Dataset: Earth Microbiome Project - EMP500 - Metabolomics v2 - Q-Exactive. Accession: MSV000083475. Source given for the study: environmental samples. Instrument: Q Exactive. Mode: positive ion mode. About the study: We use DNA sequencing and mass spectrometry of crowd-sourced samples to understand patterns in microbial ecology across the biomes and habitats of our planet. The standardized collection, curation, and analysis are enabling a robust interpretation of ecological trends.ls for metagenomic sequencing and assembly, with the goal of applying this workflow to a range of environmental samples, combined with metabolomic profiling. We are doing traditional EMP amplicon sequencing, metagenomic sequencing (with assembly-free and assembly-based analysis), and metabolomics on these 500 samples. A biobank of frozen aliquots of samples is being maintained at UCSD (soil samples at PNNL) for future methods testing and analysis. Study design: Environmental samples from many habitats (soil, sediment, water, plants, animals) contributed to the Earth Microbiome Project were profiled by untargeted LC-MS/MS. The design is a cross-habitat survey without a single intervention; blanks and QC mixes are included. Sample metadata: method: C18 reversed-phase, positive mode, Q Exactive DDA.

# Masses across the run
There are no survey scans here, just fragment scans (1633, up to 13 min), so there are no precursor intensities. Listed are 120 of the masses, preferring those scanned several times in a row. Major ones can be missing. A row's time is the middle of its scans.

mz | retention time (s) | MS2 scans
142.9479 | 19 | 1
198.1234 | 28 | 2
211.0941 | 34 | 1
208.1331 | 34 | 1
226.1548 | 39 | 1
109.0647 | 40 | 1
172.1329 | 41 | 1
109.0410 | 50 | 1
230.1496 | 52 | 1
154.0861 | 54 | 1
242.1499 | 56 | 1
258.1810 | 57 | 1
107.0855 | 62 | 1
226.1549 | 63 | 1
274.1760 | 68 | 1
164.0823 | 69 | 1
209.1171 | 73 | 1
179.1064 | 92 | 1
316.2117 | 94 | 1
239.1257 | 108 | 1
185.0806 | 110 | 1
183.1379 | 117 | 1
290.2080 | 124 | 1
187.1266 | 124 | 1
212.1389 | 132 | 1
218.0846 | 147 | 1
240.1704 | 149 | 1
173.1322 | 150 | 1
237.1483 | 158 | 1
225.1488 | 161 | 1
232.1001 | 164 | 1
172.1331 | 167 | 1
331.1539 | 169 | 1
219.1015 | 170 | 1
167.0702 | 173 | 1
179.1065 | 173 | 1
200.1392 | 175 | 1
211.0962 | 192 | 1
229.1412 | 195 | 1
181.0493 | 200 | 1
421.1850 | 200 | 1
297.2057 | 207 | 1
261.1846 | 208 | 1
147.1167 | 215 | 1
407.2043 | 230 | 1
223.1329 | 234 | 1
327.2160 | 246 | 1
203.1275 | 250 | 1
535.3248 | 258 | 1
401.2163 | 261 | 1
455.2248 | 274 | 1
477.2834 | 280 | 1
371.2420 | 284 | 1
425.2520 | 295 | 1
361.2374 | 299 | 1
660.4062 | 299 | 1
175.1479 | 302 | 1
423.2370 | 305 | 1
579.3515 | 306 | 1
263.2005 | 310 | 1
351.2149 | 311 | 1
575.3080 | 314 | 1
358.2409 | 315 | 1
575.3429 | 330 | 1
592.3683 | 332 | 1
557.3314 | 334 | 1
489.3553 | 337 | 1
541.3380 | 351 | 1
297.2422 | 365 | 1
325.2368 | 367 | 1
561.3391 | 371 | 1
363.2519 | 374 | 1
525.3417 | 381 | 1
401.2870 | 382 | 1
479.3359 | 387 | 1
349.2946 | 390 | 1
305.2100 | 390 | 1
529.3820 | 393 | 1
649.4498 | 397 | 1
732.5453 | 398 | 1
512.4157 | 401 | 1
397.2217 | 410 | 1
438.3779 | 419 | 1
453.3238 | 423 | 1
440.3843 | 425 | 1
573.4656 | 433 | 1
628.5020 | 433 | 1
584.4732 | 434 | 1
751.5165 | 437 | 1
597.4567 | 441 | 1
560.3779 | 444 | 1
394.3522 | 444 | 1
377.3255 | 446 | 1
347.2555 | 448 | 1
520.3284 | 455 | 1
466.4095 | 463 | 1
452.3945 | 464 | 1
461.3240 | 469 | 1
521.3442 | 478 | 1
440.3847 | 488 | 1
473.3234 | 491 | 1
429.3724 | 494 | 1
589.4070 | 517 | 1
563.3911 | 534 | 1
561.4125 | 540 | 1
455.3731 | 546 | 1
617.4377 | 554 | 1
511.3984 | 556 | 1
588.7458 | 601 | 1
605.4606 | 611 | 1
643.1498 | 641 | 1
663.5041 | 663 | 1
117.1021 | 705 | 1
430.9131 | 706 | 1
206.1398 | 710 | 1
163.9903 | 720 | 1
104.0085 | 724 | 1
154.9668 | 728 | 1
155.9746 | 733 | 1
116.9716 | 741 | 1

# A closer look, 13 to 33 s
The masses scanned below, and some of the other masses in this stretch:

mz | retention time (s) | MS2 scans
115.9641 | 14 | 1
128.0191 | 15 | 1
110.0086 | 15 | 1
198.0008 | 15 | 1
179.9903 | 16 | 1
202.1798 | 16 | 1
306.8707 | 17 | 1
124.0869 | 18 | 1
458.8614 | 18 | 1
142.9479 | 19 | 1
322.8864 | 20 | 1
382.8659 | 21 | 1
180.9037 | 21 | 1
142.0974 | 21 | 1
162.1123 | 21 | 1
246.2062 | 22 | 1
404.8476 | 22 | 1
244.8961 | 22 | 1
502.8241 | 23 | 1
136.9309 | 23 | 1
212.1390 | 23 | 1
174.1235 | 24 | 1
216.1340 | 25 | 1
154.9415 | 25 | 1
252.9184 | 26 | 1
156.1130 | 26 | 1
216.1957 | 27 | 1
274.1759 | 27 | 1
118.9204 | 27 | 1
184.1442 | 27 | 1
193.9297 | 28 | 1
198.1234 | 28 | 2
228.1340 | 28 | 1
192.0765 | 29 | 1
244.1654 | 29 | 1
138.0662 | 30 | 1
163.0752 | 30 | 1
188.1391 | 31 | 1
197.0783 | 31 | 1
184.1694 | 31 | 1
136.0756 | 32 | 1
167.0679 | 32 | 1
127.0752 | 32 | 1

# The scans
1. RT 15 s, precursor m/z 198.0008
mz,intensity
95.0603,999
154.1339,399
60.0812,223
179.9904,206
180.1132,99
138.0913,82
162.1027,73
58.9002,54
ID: Reads as inorganic or metal-containing ion. This scan alone may not settle the call. Estimated probability 0.78.

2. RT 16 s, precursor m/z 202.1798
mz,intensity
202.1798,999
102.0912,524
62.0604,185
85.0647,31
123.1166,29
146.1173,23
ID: [M+H]+ of 4-Hydroxy-1-(2-hydroxyethyl)-2,2,6,6-tetramethylpiperidine (C11H23NO2); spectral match. CC1(C)CC(O)CC(C)(C)N1CCO.
Peak assignments:
  202.1798: precursor
  146.1173: C7H16NO2+ (loss of C4H8)
  123.1166: C9H15+
  102.0912: C5H12NO+
  85.0647: C5H9O+
  62.0604: C2H8NO+

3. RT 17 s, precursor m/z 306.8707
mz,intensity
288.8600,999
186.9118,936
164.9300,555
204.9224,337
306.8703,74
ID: Reads as inorganic or metal-containing ion. Estimated probability 0.80.

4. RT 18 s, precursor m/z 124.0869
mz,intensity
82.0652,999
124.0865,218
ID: Composition C6H10N3+; not identified further. Estimated probability 1.00.
Peak assignments:
  124.0865: precursor
  82.0652: C5H8N+ (loss of CH2N2)

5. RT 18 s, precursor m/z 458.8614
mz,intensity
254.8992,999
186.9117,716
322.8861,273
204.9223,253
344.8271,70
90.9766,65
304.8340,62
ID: Reads as inorganic or metal-containing ion. Estimated probability 0.80.

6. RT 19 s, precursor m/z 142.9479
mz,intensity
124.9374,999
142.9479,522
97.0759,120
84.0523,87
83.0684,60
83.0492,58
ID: Precursor loses H2O to 124.9374. No confident formula. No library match.

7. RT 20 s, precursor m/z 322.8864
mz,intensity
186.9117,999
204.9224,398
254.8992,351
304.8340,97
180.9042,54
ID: Reads as inorganic or metal-containing ion. Estimated probability 0.80.

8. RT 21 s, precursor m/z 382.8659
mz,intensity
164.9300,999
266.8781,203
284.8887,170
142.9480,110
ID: Reads as inorganic or metal-containing ion. Estimated probability 0.80.

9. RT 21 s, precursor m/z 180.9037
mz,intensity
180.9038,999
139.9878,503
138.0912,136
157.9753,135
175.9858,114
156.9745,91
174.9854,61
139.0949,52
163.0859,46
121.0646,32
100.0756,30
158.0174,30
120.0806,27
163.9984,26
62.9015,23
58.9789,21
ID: Reads as inorganic or metal-containing ion. Estimated probability 0.80.

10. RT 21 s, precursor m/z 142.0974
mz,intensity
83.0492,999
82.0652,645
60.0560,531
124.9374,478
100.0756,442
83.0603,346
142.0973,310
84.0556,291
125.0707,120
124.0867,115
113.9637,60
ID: Composition C6H12N3O+; not identified further. Estimated probability 1.00.
Peak assignments:
  142.0973: precursor
  125.0707: C6H9N2O+ (loss of NH3)
  124.0867: C6H10N3+ (loss of H2O)
  100.0756: C5H10NO+ (loss of CH2N2)
  84.0556: C3H6N3+ (loss of C3H6O)
  83.0603: C4H7N2+ (loss of C2H5NO)
  83.0492: C5H7O+ (loss of CH5N3)
  82.0652: C5H8N+ (loss of CH4N2O)

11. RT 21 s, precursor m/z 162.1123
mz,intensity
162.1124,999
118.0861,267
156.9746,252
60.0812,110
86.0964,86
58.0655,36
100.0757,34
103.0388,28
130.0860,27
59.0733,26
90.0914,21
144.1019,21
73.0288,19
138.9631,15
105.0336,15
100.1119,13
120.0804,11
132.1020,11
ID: Composition C7H16NO3+; not identified further. Estimated probability 1.00.
Possible structures for C7H16NO3 [M]+ (probability):
  (1-carboxy-2-hydroxypropyl)-trimethylazanium, CC(O)C(C(=O)O)[N+](C)(C)C (0.07)
  C[N+](C)(C)CC(=O)OCCO (in silico) (0.05)
  none of these (0.88)
Peak assignments:
  162.1124: precursor
  144.1019: C7H14NO2+ (loss of H2O)
  132.1020: C6H14NO2+ (loss of CH2O)
  130.0860: C6H12NO2+ (loss of CH4O)
  118.0861: C5H12NO2+ (loss of C2H4O)
  103.0388: C4H7O3+ (loss of C3H9N)
  100.1119: C6H14N+ (loss of CH2O3)
  100.0757: C5H10NO+ (loss of C2H6O2)
  90.0914: C4H12NO+ (loss of C3H4O2)
  86.0964: C5H12N+ (loss of C2H4O3)
  73.0288: C3H5O2+ (loss of C4H11NO)
  60.0812: C3H10N+
  58.0655: C3H8N+

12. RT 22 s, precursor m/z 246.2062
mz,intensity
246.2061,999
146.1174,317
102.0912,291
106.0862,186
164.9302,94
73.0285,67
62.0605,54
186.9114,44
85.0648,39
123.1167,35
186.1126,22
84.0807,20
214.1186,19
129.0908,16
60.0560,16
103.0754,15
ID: C13H28NO3+; most likely C13H27NO3 as [M+H]+. No structure assigned. Estimated probability 0.95.
Possible structures for C13H27NO3 [M+H]+ (probability):
  CC1(C)CC(O)CC(C)(C)N1CCOCCO (in silico) (0.18)
  CC1(C)CC(OCCO)CC(C)(C)N1CCO (0.05)
  CC(C)(O)CON1C(C)(C)CC(O)CC1(C)C (0.03)
  none of these (0.74)
Peak assignments:
  246.2061: precursor
  146.1174: C7H16NO2+
  129.0908: C7H13O2+
  123.1167: C9H15+
  106.0862: C4H12NO2+
  103.0754: C5H11O2+
  102.0912: C5H12NO+
  85.0648: C5H9O+
  84.0807: C5H10N+
  73.0285: C3H5O2+
  62.0605: C2H8NO+

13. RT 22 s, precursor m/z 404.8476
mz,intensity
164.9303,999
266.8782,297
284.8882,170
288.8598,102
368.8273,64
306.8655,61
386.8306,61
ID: Reads as inorganic or metal-containing ion. Estimated probability 0.80.

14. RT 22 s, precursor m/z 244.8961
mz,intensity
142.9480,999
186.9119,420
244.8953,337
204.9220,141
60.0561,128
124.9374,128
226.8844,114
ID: Reads as inorganic or metal-containing ion. Estimated probability 0.80.

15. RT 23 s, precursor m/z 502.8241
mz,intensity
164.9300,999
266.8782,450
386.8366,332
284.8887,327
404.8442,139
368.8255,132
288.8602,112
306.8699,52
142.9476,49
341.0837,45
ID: Reads as inorganic or metal-containing ion. Estimated probability 0.80.

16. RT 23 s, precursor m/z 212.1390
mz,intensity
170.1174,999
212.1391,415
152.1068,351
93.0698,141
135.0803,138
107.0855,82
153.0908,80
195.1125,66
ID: Composition C10H18N3O2+; not identified further. Estimated probability 0.97.
Peak assignments:
  212.1391: precursor
  195.1125: C10H15N2O2+ (loss of NH3)
  170.1174: C9H16NO2+ (loss of CH2N2)
  153.0908: C9H13O2+ (loss of CH5N3)
  152.1068: C9H14NO+ (loss of CH4N2O)
  135.0803: C9H11O+ (loss of CH7N3O)
  107.0855: C8H11+
  93.0698: C7H9+

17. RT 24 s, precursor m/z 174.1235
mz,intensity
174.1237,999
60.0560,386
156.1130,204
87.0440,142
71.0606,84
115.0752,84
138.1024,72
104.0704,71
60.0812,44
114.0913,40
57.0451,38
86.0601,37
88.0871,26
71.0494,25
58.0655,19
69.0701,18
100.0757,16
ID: C7H16N3O2+; most likely C7H15N3O2 as [M+H]+. No structure assigned. Estimated probability 0.78.
Peak assignments:
  174.1237: precursor
  156.1130: C7H14N3O+ (loss of H2O)
  138.1024: C7H12N3+ (loss of 2 H2O)
  115.0752: C6H11O2+ (loss of CH5N3)
  114.0913: C6H12NO+ (loss of CH4N2O)
  104.0704: C4H10NO2+ (loss of C3H6N2)
  100.0757: C5H10NO+ (loss of C2H6N2O)
  88.0871: C3H10N3+ (loss of C4H6O2)
  87.0440: C4H7O2+ (loss of C3H9N3)
  86.0601: C4H8NO+ (loss of C3H8N2O)
  71.0606: C3H7N2+
  71.0494: C4H7O+
  69.0701: C5H9+
  60.0812: C3H10N+
  58.0655: C3H8N+
  57.0451: C2H5N2+

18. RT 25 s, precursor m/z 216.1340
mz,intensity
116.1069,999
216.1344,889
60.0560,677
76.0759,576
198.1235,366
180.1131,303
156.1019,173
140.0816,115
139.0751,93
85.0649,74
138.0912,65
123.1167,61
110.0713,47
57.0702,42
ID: Composition C9H18N3O3+; not identified further. Estimated probability 0.95.
Peak assignments:
  216.1344: precursor
  198.1235: C9H16N3O2+ (loss of H2O)
  180.1131: C9H14N3O+ (loss of 2 H2O)
  156.1019: C8H14NO2+ (loss of CH4N2O)
  140.0816: C6H10N3O+ (loss of C3H8O2)
  139.0751: C8H11O2+ (loss of CH7N3O)
  138.0912: C8H12NO+ (loss of CH6N2O2)
  116.1069: C6H14NO+
  110.0713: C5H8N3+
  85.0649: C5H9O+
  76.0759: C3H10NO+
  57.0702: C4H9+

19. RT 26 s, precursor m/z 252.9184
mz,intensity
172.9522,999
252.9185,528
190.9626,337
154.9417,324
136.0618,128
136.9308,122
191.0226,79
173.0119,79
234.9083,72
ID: Reads as inorganic or metal-containing ion. Estimated probability 0.80.

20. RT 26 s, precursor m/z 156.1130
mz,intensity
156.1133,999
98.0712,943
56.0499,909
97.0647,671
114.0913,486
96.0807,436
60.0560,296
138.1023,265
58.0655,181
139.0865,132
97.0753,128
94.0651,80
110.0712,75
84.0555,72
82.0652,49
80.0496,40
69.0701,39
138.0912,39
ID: Elutes with scan 17, and the two masses fit one molecule, C7H15N3O2, as [M+H]+ there and [M+H-H2O]+ here. That would make the ion C7H14N3O+.
Peak assignments:
  156.1133: precursor
  139.0865: C7H11N2O+ (loss of NH3)
  138.1023: C7H12N3+ (loss of H2O)
  114.0913: C6H12NO+ (loss of CH2N2)
  110.0712: C5H8N3+ (loss of C2H6O)
  98.0712: C4H8N3+ (loss of C3H6O)
  97.0753: C5H9N2+ (loss of C2H5NO)
  97.0647: C6H9O+ (loss of CH5N3)
  96.0807: C6H10N+ (loss of CH4N2O)
  94.0651: C6H8N+ (loss of CH6N2O)
  84.0555: C3H6N3+ (loss of C4H8O)
  82.0652: C5H8N+ (loss of C2H6N2O)
  80.0496: C5H6N+ (loss of C2H8N2O)
  69.0701: C5H9+ (loss of C2H5N3O)
  58.0655: C3H8N+ (loss of C4H6N2O)
  56.0499: C3H6N+

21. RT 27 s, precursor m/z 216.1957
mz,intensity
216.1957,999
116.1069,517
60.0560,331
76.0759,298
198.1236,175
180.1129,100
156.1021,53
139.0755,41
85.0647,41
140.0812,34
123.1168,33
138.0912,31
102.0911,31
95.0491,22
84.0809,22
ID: C12H26NO2+; most likely C12H25NO2 as [M+H]+. No structure assigned. Estimated probability 0.97.
Possible structures for C12H25NO2 [M+H]+ (probability):
  1-(2-methoxyethyl)-2,2,6,6-tetramethylpiperidin-4-ol, COCCN1C(C)(C)CC(O)CC1(C)C (0.16)
  1-(2-hydroxypropyl)-2,2,6,6-tetramethylpiperidin-4-ol, CC(O)CN1C(C)(C)CC(O)CC1(C)C (0.08)
  1-(3-hydroxypropyl)-2,2,6,6-tetramethylpiperidin-4-ol, CC1(C)CC(O)CC(C)(C)N1CCCO (in silico) (0.03)
  none of these (0.73)
Peak assignments:
  216.1957: precursor
  123.1168: C9H15+
  116.1069: C6H14NO+
  102.0911: C5H12NO+
  95.0491: C6H7O+
  85.0647: C5H9O+
  84.0809: C5H10N+
  76.0759: C3H10NO+

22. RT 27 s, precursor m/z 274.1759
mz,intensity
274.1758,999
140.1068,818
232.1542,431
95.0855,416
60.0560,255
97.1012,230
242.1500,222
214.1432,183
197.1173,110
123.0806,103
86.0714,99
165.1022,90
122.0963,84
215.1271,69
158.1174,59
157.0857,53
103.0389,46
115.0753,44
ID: C12H24N3O4+; most likely C12H23N3O4 as [M+H]+. No structure assigned. Estimated probability 0.79.
Peak assignments:
  274.1758: precursor
  242.1500: C11H20N3O3+ (loss of CH4O)
  232.1542: C11H22NO4+ (loss of CH2N2)
  215.1271: C11H19O4+ (loss of CH5N3)
  214.1432: C11H20NO3+ (loss of CH4N2O)
  197.1173: C11H17O3+ (loss of CH7N3O)
  165.1022: C9H13N2O+
  158.1174: C8H16NO2+
  157.0857: C8H13O3+
  140.1068: C8H14NO+
  123.0806: C8H11O+
  122.0963: C8H12N+
  115.0753: C6H11O2+
  103.0389: C4H7O3+
  97.1012: C7H13+
  95.0855: C7H11+
  86.0714: C3H8N3+

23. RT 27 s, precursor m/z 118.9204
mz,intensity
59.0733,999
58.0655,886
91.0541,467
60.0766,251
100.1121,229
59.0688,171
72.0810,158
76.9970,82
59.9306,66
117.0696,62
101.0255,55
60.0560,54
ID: No confident formula. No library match.

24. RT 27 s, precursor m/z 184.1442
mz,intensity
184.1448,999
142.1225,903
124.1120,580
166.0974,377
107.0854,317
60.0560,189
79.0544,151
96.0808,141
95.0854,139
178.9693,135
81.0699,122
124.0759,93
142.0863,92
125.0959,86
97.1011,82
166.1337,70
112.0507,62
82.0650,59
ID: C9H18N3O+; most likely C9H17N3O as [M+H]+. No structure assigned. Estimated probability 0.78.
Peak assignments:
  184.1448: precursor
  166.1337: C9H16N3+ (loss of H2O)
  142.1225: C8H16NO+ (loss of CH2N2)
  124.1120: C8H14N+ (loss of CH4N2O)
  124.0759: C7H10NO+ (loss of C2H8N2)
  112.0507: C4H6N3O+ (loss of C5H12)
  107.0854: C8H11+ (loss of CH7N3O)
  97.1011: C7H13+ (loss of C2H5N3O)
  96.0808: C6H10N+ (loss of C3H8N2O)
  95.0854: C7H11+ (loss of C2H7N3O)
  82.0650: C5H8N+
  81.0699: C6H9+
  79.0544: C6H7+

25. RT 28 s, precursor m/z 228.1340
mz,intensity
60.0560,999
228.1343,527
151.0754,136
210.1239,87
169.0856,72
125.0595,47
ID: Tentative composition C10H18N3O3+. Estimated probability 0.83.
Peak assignments:
  228.1343: precursor
  210.1239: C10H16N3O2+ (loss of H2O)
  169.0856: C9H13O3+ (loss of CH5N3)
  151.0754: C9H11O2+ (loss of CH7N3O)
  125.0595: C7H9O2+

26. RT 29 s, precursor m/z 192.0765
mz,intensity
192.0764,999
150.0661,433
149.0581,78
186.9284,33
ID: C9H10N3O2+; most likely C9H9N3O2 as [M+H]+. No structure assigned. Estimated probability 0.85.
Possible structures for C9H9N3O2 [M+H]+ (probability):
  CC(=O)Cc1cnc2cc[nH]c(=O)n12 (in silico) (0.14)
  N-(2-oxo-1,3-dihydrobenzimidazol-5-yl)acetamide, CC(=O)Nc1ccc2[nH]c(=O)[nH]c2c1 (0.03)
  none of these (0.83)
Peak assignments:
  192.0764: precursor
  150.0661: C7H8N3O+ (loss of C2H2O)
  149.0581: C7H7N3O+•

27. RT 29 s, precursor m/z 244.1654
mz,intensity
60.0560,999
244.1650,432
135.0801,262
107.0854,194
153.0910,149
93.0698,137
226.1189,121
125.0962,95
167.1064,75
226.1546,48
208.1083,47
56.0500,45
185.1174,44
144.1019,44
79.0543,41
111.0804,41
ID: Tentative composition C11H22N3O3+. Estimated probability 0.64.
Peak assignments:
  244.1650: precursor
  226.1546: C11H20N3O2+ (loss of H2O)
  185.1174: C10H17O3+ (loss of CH5N3)
  167.1064: C10H15O2+ (loss of CH7N3O)
  153.0910: C9H13O2+ (loss of C2H9N3O)
  144.1019: C7H14NO2+
  135.0801: C9H11O+
  111.0804: C7H11O+
  107.0854: C8H11+
  93.0698: C7H9+
  79.0543: C6H7+
  56.0500: C3H6N+

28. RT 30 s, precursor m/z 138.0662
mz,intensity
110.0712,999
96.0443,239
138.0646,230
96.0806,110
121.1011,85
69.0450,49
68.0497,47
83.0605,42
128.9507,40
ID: Composition C6H8N3O+; not identified further. Estimated probability 1.00.
Possible structures for C6H9N3O2 [M+H-H2O]+ (probability):
  histidine, NC(Cc1c[nH]cn1)C(=O)O (0.33)
  none of these (0.67)
Peak assignments:
  138.0646: precursor
  110.0712: C5H8N3+ (loss of CO)
  96.0443: C5H6NO+ (loss of CH2N2)
  83.0605: C4H7N2+ (loss of C2HNO)
  69.0450: C3H5N2+ (loss of C3H3NO)
  68.0497: C4H6N+ (loss of C2H2N2O)

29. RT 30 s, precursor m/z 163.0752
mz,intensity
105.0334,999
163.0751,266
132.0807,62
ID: Composition C10H11O2+; not identified further. Estimated probability 0.98.
Peak assignments:
  163.0751: precursor
  105.0334: C7H5O+ (loss of C3H6O)

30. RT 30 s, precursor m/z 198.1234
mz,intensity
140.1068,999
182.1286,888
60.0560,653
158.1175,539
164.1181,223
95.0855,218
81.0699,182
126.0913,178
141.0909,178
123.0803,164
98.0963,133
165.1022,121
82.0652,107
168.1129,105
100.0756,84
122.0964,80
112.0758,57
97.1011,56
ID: Tentative composition C9H16N3O2+. Estimated probability 0.60.
Peak assignments:
  168.1129: C8H14N3O+ (loss of CH2O)
  158.1175: C8H16NO2+ (loss of CN2)
  141.0909: C8H13O2+ (loss of CH3N3)
  140.1068: C8H14NO+ (loss of CH2N2O)
  126.0913: C7H12NO+ (loss of C2H4N2O)
  123.0803: C8H11O+ (loss of CH5N3O)
  122.0964: C8H12N+ (loss of CH4N2O2)
  112.0758: C6H10NO+ (loss of C3H6N2O)
  100.0756: C5H10NO+ (loss of C4H6N2O)
  98.0963: C6H12N+
  97.1011: C7H13+
  95.0855: C7H11+
  82.0652: C5H8N+
  81.0699: C6H9+

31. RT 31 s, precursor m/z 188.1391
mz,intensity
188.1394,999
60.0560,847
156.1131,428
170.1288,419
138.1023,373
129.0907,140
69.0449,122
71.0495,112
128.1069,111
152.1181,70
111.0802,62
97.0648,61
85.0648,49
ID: C8H18N3O2+; most likely C8H17N3O2 as [M+H]+. No structure assigned. Estimated probability 0.74.
Peak assignments:
  188.1394: precursor
  170.1288: C8H16N3O+ (loss of H2O)
  156.1131: C7H14N3O+ (loss of CH4O)
  152.1181: C8H14N3+ (loss of 2 H2O)
  138.1023: C7H12N3+
  129.0907: C7H13O2+ (loss of CH5N3)
  128.1069: C7H14NO+ (loss of CH4N2O)
  111.0802: C7H11O+ (loss of CH7N3O)
  97.0648: C6H9O+ (loss of C2H9N3O)
  85.0648: C5H9O+
  71.0495: C4H7O+
  69.0449: C3H5N2+

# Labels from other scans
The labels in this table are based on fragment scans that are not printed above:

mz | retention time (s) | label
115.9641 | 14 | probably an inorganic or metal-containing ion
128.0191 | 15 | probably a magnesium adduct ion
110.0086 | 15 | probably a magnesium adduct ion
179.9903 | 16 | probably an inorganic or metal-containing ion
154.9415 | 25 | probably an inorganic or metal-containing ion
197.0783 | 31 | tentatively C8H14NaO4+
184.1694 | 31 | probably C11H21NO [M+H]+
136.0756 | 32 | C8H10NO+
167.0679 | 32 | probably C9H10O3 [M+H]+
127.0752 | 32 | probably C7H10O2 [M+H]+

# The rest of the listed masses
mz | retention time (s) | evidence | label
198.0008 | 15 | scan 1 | probably an inorganic or metal-containing ion
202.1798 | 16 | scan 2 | putatively 4-Hydroxy-1-(2-hydroxyethyl)-2,2,6,6-tetramethylpiperidine, C11H23NO2 [M+H]+, usually a lab contaminant
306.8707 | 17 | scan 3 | probably an inorganic or metal-containing ion
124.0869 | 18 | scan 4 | C6H10N3+
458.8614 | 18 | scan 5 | probably an inorganic or metal-containing ion
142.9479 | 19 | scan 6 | no label
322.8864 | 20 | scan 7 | probably an inorganic or metal-containing ion
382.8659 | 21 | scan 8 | probably an inorganic or metal-containing ion
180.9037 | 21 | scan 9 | probably an inorganic or metal-containing ion
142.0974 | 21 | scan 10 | C6H12N3O+
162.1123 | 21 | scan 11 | C7H16NO3+
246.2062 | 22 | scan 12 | probably C13H27NO3 [M+H]+
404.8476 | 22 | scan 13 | probably an inorganic or metal-containing ion
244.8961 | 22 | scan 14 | probably an inorganic or metal-containing ion
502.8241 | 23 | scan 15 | probably an inorganic or metal-containing ion
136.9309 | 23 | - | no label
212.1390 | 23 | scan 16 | C10H18N3O2+
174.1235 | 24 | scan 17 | probably C7H15N3O2 [M+H]+
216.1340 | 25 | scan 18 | C9H18N3O3+
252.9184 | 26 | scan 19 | probably an inorganic or metal-containing ion
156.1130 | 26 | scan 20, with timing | probably [M+H-H2O]+ of the molecule that gives 174.1235 (C7H15N3O2)
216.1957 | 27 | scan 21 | probably C12H25NO2 [M+H]+
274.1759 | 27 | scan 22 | probably C12H23N3O4 [M+H]+
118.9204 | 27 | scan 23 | no label
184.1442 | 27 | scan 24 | probably C9H17N3O [M+H]+
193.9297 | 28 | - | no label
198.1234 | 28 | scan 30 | tentatively C9H16N3O2+
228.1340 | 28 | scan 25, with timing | tentatively C10H18N3O3+, though it may just be [M+2Na-H]+ of the molecule that gives 184.1694 (C11H21NO)
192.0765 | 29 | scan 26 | probably C9H9N3O2 [M+H]+
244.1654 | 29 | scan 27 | tentatively C11H22N3O3+
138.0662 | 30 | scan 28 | C6H8N3O+
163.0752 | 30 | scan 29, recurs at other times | C10H11O2+ (perhaps background, or a peak's tail)
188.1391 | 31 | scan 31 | probably C8H17N3O2 [M+H]+

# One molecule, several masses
- At 24 s, 2 masses probably come from one molecule, C7H15N3O2: 174.1235 [M+H]+ and 156.1130 [M+H-H2O]+.